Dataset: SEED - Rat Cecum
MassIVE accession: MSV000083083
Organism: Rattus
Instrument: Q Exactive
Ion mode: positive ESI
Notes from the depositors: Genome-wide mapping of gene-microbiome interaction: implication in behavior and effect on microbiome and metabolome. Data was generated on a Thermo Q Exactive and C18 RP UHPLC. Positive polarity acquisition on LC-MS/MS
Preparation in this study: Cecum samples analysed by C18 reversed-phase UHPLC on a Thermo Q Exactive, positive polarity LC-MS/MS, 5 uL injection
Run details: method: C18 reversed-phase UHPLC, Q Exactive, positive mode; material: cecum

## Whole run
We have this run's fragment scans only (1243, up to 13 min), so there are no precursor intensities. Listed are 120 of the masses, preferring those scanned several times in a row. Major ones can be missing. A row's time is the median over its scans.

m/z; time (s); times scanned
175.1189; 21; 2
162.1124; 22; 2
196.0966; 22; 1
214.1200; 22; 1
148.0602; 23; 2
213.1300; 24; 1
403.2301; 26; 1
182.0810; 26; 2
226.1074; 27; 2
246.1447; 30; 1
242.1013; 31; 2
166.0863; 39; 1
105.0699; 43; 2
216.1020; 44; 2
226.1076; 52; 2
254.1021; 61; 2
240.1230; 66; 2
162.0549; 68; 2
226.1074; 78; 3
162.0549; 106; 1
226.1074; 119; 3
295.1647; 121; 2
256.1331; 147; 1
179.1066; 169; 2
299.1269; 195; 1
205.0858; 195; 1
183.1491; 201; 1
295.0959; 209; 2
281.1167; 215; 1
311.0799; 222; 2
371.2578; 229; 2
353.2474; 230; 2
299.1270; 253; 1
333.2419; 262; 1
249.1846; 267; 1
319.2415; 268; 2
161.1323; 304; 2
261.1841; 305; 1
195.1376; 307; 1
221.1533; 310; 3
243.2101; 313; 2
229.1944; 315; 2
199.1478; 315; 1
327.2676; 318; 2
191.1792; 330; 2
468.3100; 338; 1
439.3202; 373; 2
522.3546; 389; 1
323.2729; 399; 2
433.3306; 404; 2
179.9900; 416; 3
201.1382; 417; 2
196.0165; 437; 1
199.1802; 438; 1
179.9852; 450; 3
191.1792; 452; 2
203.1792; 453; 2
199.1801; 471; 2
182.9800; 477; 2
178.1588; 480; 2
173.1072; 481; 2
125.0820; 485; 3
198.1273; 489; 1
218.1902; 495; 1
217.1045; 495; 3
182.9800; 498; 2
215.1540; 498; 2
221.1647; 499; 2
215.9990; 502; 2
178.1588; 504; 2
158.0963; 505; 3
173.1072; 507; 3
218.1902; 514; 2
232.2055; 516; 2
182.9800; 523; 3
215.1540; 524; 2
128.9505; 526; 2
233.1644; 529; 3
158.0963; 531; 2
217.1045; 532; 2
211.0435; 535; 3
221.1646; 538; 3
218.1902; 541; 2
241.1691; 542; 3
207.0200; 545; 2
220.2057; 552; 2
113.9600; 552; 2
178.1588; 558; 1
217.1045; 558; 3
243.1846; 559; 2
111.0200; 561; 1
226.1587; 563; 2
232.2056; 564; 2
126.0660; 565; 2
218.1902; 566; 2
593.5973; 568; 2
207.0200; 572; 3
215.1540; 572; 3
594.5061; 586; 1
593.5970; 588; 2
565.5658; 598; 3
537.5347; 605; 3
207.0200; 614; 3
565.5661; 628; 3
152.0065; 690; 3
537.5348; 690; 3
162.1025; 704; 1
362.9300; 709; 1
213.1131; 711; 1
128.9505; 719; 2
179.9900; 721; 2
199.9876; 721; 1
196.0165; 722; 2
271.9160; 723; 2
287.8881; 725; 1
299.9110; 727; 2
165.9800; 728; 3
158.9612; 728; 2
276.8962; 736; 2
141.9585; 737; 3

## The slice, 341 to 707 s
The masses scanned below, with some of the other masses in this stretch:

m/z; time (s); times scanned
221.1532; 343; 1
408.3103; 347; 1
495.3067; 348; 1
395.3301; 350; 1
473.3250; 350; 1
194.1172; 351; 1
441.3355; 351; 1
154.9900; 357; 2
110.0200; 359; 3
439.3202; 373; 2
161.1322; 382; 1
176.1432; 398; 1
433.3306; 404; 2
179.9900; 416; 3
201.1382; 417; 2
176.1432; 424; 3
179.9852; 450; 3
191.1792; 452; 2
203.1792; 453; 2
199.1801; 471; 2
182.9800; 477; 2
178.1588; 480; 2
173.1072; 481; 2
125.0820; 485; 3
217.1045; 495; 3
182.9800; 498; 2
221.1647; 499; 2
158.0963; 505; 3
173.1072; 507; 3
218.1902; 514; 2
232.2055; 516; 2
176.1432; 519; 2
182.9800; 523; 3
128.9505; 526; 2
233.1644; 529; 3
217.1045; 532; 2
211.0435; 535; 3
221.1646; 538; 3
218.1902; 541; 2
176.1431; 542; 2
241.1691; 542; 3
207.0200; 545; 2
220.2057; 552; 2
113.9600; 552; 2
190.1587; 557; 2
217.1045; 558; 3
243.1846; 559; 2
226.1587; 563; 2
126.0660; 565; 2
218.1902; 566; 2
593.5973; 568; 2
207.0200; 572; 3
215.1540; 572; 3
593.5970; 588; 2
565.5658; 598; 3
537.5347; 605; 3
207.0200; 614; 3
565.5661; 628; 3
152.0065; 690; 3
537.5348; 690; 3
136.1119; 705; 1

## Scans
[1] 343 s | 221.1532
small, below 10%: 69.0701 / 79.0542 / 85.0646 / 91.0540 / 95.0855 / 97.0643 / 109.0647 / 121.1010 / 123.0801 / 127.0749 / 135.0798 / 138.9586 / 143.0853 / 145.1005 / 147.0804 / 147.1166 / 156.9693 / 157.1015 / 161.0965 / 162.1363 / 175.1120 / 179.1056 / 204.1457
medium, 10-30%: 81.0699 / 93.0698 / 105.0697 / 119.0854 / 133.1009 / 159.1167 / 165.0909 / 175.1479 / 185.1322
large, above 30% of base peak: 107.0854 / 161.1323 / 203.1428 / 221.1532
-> Ion C14H21O2+, likely [M+H]+ of C14H20O2; structure open.
Peak assignments:
69.0701 C5H9+
79.0542 C6H7+
81.0699 C6H9+
91.0540 C7H7+
93.0698 C7H9+
95.0855 C7H11+
105.0697 C8H9+
107.0854 C8H11+
119.0854 C9H11+
121.1010 C9H13+
133.1009 C10H13+ (C4H8O2 lost)
143.0853 C11H11+
147.0804 C10H11O+ (C4H10O lost)
147.1166 C11H15+ (C3H6O2 lost)
157.1015 C12H13+
159.1167 C12H15+ (C2H6O2 lost)
161.0965 C11H13O+ (C3H8O lost)
161.1323 C12H17+ (C2H4O2 lost)
165.0909 C10H13O2+ (C4H8 lost)
175.1120 C12H15O+ (C2H6O lost)
175.1479 C13H19+ (CH2O2 lost)
185.1322 C14H17+ (2 H2O lost)
203.1428 C14H19O+ (H2O lost)
221.1532 precursor

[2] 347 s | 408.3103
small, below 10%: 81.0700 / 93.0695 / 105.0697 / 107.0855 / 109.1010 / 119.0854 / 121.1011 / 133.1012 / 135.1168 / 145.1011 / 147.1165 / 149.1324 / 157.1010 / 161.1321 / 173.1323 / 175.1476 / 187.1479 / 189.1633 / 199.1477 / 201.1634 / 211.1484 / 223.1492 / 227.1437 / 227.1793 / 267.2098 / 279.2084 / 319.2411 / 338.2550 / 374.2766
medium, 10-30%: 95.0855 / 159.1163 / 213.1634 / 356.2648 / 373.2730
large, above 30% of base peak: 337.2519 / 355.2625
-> [M+NH4]+ of C24H38O4; a weak lead is 7alpha-hydroxy-3-oxo-5beta-cholan-24-oate, CC(CCC(=O)O)C1CCC2C3C(O)CC4CC(=O)CCC4(C)C3CCC12C or something close to it. Likely class: Steroids and steroid derivatives.
Peak assignments:
81.0700 C6H9+
95.0855 C7H11+
105.0697 C8H9+
107.0855 C8H11+
109.1010 C8H13+
119.0854 C9H11+
121.1011 C9H13+
133.1012 C10H13+
135.1168 C10H15+
145.1011 C11H13+
147.1165 C11H15+
149.1324 C11H17+
159.1163 C12H15+
161.1321 C12H17+
173.1323 C13H17+
175.1476 C13H19+
187.1479 C14H19+
213.1634 C16H21+
319.2411 C24H31+
337.2519 C24H33O+
355.2625 C24H35O2+ (2 H2O + NH3 lost)
373.2730 C24H37O3+ (H2O + NH3 lost)

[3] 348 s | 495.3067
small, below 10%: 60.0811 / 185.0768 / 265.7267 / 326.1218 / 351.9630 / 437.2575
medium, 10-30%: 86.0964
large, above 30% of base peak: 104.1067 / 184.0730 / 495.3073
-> Low-mass fragments fit 104.1067 C5H14NO+, 86.0964 C5H12N+. Often a marker: 104.1067 (choline); isomers are possible. Candidate ion formulas, none certain: C26H43N2O7+, score 0.13. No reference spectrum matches.

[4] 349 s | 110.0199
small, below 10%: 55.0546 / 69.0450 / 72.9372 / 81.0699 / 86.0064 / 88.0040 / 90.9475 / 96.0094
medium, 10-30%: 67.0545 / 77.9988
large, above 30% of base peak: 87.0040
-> No formula scored well. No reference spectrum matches.

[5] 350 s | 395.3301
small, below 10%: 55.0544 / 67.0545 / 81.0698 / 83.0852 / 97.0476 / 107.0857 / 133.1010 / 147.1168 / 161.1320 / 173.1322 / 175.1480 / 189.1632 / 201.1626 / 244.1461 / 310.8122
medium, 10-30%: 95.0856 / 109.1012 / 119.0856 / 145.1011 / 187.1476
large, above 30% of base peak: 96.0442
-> Tentative composition C28H43O+. This ion alone may not settle the call.

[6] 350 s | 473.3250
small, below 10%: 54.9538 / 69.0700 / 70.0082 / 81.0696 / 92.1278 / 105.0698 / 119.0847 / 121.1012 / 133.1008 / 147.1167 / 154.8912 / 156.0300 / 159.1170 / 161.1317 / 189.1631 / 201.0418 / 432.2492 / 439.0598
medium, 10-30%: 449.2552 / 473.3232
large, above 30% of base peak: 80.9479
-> Tentative composition C29H45O5+. This scan alone may not settle the call. Some main peaks are unassigned, so the spectrum may be mixed.

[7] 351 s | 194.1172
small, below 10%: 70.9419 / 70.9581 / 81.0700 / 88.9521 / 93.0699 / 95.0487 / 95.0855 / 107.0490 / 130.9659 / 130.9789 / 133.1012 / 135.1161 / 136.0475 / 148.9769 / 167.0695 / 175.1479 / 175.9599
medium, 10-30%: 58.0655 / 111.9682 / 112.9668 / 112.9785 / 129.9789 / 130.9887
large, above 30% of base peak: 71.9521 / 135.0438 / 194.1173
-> Ion C11H16NO2+, likely [M]+ of C11H16NO2; structure open.

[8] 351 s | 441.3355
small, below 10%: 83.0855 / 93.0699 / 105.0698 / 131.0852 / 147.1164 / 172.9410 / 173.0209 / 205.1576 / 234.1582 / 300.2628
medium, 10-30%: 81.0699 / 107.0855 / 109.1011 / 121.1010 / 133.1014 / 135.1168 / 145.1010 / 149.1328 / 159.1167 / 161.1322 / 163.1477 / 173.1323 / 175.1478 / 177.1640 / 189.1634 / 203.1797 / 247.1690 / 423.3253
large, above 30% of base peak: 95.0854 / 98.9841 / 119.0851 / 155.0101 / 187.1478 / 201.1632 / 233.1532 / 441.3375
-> Composition C29H45O3+; not identified further. This scan alone may not settle the call.
Peak assignments:
81.0699 C6H9+
83.0855 C6H11+
93.0699 C7H9+
95.0854 C7H11+
105.0698 C8H9+
107.0855 C8H11+
109.1011 C8H13+
119.0851 C9H11+
121.1010 C9H13+
131.0852 C10H11+
133.1014 C10H13+
135.1168 C10H15+
145.1010 C11H13+
147.1164 C11H15+
149.1328 C11H17+
159.1167 C12H15+
161.1322 C12H17+
163.1477 C12H19+
173.1323 C13H17+
175.1478 C13H19+
177.1640 C13H21+
187.1478 C14H19+
189.1634 C14H21+
201.1632 C15H21+
203.1797 C15H23+
205.1576 C14H21O+
233.1532 C15H21O2+
247.1690 C16H23O2+
423.3253 C29H43O2+ (H2O lost)
441.3375 precursor

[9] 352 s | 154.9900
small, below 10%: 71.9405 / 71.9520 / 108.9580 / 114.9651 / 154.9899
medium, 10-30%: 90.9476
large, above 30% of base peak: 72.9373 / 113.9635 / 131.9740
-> Reads as inorganic or metal-containing ion.

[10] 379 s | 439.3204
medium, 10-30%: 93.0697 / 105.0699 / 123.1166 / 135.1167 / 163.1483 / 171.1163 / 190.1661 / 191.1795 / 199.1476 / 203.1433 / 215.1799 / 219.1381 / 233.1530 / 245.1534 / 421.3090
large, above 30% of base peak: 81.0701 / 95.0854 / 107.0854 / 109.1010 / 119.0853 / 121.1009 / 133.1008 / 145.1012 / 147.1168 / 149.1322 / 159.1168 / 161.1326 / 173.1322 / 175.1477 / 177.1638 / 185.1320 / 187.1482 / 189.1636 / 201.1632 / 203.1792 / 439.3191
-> Level 3: related to the [M+H-H2O]+ ion of 3-Hydroxy-11-ursen-28,13-olide, CC1CCC23CCC4(C)C5(C)CCC6C(C)(C)C(O)CCC6(C)C5C=CC4(OC2=O)C3C1C, with +O -CH2 (+1.9793 Da). Ion formula C29H43O3+. The formula is firmer than the structure.
Peak assignments:
81.0701 C6H9+
93.0697 C7H9+
95.0854 C7H11+
105.0699 C8H9+
107.0854 C8H11+
109.1010 C8H13+
119.0853 C9H11+
121.1009 C9H13+
123.1166 C9H15+
133.1008 C10H13+
135.1167 C10H15+
145.1012 C11H13+
147.1168 C11H15+
149.1322 C11H17+
159.1168 C12H15+
161.1326 C12H17+
163.1483 C12H19+
171.1163 C13H15+
173.1322 C13H17+
175.1477 C13H19+
177.1638 C13H21+
185.1320 C14H17+
187.1482 C14H19+
189.1636 C14H21+
191.1795 C14H23+
199.1476 C15H19+
201.1632 C15H21+
203.1433 C14H19O+
203.1792 C15H23+
215.1799 C16H23+
439.3191 precursor

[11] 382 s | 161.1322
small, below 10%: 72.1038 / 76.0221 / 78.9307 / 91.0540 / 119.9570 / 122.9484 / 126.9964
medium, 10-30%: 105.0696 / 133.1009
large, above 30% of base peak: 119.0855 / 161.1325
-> Composition C12H17+; not identified further.
Peak assignments:
91.0540 C7H7+ (C5H10 lost)
105.0696 C8H9+ (C4H8 lost)
119.0855 C9H11+ (C3H6 lost)
133.1009 C10H13+ (C2H4 lost)
161.1325 precursor

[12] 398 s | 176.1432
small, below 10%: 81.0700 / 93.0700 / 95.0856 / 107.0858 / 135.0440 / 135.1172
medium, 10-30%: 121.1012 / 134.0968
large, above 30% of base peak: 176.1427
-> Composition C12H18N+; not identified further.
Peak assignments:
81.0700 C6H9+ (C6H9N lost)
93.0700 C7H9+ (C5H9N lost)
95.0856 C7H11+ (C5H7N lost)
107.0858 C8H11+ (C4H7N lost)
121.1012 C9H13+ (C3H5N lost)
134.0968 C9H12N+ (C3H6 lost)
135.1172 C10H15+ (C2H3N lost)
176.1427 precursor

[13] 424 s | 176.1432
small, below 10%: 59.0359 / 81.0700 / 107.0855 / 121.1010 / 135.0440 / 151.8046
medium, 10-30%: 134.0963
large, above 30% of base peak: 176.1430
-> Composition C12H18N+; not identified further.
Peak assignments:
81.0700 C6H9+ (C6H9N lost)
107.0855 C8H11+ (C4H7N lost)
121.1010 C9H13+ (C3H5N lost)
134.0963 C9H12N+ (C3H6 lost)
176.1430 precursor

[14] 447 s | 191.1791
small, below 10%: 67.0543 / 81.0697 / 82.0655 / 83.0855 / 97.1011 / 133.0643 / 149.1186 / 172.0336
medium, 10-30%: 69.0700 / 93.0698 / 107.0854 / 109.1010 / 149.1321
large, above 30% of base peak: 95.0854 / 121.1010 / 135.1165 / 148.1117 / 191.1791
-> Composition C14H23+; not identified further.
Peak assignments:
67.0543 C5H7+
69.0700 C5H9+
81.0697 C6H9+
83.0855 C6H11+
93.0698 C7H9+ (C7H14 lost)
95.0854 C7H11+ (C7H12 lost)
97.1011 C7H13+ (C7H10 lost)
107.0854 C8H11+ (C6H12 lost)
109.1010 C8H13+ (C6H10 lost)
121.1010 C9H13+ (C5H10 lost)
135.1165 C10H15+ (C4H8 lost)
149.1321 C11H17+ (C3H6 lost)
191.1791 precursor

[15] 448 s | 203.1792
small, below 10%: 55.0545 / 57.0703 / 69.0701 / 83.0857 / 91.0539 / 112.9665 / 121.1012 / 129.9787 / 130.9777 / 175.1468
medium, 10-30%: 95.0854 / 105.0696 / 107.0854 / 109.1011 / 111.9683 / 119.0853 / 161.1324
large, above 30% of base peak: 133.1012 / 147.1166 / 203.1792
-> Composition C15H23+; not identified further.
Peak assignments:
55.0545 C4H7+
57.0703 C4H9+
69.0701 C5H9+
83.0857 C6H11+
91.0539 C7H7+
95.0854 C7H11+
105.0696 C8H9+ (C7H14 lost)
107.0854 C8H11+ (C7H12 lost)
109.1011 C8H13+ (C7H10 lost)
119.0853 C9H11+ (C6H12 lost)
121.1012 C9H13+ (C6H10 lost)
133.1012 C10H13+ (C5H10 lost)
147.1166 C11H15+ (C4H8 lost)
161.1324 C12H17+ (C3H6 lost)
203.1792 precursor

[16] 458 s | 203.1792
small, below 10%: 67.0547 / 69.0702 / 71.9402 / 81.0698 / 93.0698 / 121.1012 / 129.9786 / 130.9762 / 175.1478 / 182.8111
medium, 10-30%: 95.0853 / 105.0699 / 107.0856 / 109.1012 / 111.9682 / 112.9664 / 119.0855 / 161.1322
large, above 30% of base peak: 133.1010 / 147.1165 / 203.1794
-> Composition C15H23+; not identified further.
Peak assignments:
67.0547 C5H7+
69.0702 C5H9+
81.0698 C6H9+
93.0698 C7H9+
95.0853 C7H11+
105.0699 C8H9+ (C7H14 lost)
107.0856 C8H11+ (C7H12 lost)
109.1012 C8H13+ (C7H10 lost)
119.0855 C9H11+ (C6H12 lost)
121.1012 C9H13+ (C6H10 lost)
133.1010 C10H13+ (C5H10 lost)
147.1165 C11H15+ (C4H8 lost)
161.1322 C12H17+ (C3H6 lost)
175.1478 C13H19+ (C2H4 lost)
203.1794 precursor

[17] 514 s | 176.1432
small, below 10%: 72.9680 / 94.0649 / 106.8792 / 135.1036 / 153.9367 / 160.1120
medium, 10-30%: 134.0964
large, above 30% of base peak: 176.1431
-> Composition C12H18N+; not identified further.
Peak assignments:
94.0649 C6H8N+ (C6H10 lost)
134.0964 C9H12N+ (C3H6 lost)
160.1120 C11H14N+ (CH4 lost)
176.1431 precursor

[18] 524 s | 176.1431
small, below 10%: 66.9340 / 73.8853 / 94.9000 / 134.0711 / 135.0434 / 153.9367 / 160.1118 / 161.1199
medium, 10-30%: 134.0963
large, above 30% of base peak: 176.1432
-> Composition C12H18N+; not identified further.
Peak assignments:
134.0963 C9H12N+ (C3H6 lost)
160.1118 C11H14N+ (CH4 lost)
161.1199 C11H15N+•
176.1432 precursor

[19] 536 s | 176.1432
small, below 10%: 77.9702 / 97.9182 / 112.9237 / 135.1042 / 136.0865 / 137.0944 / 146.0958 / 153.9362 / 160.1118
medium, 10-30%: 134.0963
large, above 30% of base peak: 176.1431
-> Composition C12H18N+; not identified further.
Peak assignments:
134.0963 C9H12N+ (C3H6 lost)
146.0958 C10H12N+ (C2H6 lost)
160.1118 C11H14N+ (CH4 lost)
176.1431 precursor

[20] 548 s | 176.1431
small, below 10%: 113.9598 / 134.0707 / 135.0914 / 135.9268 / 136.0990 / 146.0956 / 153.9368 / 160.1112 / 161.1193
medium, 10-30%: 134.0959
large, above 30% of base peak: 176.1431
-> Composition C12H18N+; not identified further.
Peak assignments:
134.0959 C9H12N+ (C3H6 lost)
146.0956 C10H12N+ (C2H6 lost)
160.1112 C11H14N+ (CH4 lost)
161.1193 C11H15N+•
176.1431 precursor

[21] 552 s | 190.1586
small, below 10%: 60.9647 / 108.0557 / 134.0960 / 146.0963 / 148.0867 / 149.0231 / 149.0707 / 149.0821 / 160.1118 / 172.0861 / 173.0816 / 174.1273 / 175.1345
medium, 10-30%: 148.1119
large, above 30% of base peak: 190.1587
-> Composition C13H20N+; not identified further.
Peak assignments:
134.0960 C9H12N+ (C4H8 lost)
146.0963 C10H12N+ (C3H8 lost)
148.1119 C10H14N+ (C3H6 lost)
160.1118 C11H14N+ (C2H6 lost)
174.1273 C12H16N+ (CH4 lost)
190.1587 precursor

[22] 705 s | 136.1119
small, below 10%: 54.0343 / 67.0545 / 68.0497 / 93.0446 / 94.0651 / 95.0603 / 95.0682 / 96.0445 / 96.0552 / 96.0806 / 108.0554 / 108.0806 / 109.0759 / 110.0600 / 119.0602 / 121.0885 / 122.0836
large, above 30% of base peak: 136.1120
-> Composition C9H14N+; not identified further.
Peak assignments:
54.0343 C3H4N+ (C6H10 lost)
67.0545 C5H7+ (C4H7N lost)
68.0497 C4H6N+ (C5H8 lost)
94.0651 C6H8N+ (C3H6 lost)
96.0806 C6H10N+ (C3H4 lost)
108.0806 C7H10N+ (C2H4 lost)
121.0885 C8H11N+•
136.1120 precursor

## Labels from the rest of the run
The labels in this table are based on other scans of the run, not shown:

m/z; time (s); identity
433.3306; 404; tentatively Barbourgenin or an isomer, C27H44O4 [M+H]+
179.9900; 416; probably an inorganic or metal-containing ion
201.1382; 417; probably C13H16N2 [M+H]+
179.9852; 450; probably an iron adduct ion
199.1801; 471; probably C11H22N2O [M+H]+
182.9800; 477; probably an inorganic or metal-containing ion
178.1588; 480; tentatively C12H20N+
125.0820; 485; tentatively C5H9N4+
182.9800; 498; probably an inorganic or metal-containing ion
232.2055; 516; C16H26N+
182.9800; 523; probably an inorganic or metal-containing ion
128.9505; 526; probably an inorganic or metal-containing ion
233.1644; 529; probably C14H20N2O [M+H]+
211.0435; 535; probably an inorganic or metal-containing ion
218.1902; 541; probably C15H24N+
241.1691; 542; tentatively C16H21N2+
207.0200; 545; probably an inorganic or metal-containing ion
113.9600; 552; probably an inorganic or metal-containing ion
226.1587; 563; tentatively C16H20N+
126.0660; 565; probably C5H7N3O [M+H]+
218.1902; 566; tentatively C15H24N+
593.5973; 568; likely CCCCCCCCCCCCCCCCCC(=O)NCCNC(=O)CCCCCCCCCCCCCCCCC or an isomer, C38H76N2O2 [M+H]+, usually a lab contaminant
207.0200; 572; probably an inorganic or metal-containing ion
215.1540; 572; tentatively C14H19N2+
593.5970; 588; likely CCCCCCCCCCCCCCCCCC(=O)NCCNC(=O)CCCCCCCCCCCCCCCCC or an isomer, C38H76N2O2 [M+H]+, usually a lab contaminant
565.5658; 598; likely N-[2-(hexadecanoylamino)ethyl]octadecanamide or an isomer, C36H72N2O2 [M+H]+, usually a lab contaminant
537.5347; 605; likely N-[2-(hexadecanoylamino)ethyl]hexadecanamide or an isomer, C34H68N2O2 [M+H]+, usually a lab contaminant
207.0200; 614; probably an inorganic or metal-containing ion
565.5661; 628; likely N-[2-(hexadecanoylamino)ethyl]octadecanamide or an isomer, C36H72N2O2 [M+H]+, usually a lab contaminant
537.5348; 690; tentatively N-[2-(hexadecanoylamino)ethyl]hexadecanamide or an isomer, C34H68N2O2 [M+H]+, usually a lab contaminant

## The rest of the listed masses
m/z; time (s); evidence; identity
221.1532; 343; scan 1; probably C14H20O2 [M+H]+
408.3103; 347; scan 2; tentatively 7alpha-hydroxy-3-oxo-5beta-cholan-24-oate or an isomer, C24H38O4 [M+NH4]+
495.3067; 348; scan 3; unknown
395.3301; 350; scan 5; tentatively C28H43O+
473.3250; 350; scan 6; tentatively C29H45O5+ (the spectrum may be mixed)
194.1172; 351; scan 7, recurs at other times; probably C11H16NO2 [M]+ (perhaps background, or a peak's tail)
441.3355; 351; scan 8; probably C29H45O3+
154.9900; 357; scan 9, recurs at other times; probably an inorganic or metal-containing ion (perhaps background, or a peak's tail)
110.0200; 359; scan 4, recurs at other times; unknown (perhaps background, or a peak's tail)
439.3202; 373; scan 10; C29H43O3+
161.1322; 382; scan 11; C12H17+
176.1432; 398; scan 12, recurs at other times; C12H18N+ (perhaps background, or a peak's tail)
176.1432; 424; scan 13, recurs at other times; C12H18N+ (perhaps background, or a peak's tail)
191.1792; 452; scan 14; C14H23+
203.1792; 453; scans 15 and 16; C15H23+
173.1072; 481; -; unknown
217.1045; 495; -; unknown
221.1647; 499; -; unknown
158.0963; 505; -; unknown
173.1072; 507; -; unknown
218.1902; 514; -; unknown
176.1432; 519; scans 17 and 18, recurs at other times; C12H18N+ (perhaps background, or a peak's tail)
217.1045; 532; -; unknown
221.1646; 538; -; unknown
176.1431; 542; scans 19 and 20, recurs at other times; C12H18N+ (perhaps background, or a peak's tail)
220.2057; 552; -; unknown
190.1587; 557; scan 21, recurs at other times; C13H20N+ (perhaps background, or a peak's tail)
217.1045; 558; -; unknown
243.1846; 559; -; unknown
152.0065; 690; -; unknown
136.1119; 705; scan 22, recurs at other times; C9H14N+ (perhaps background, or a peak's tail)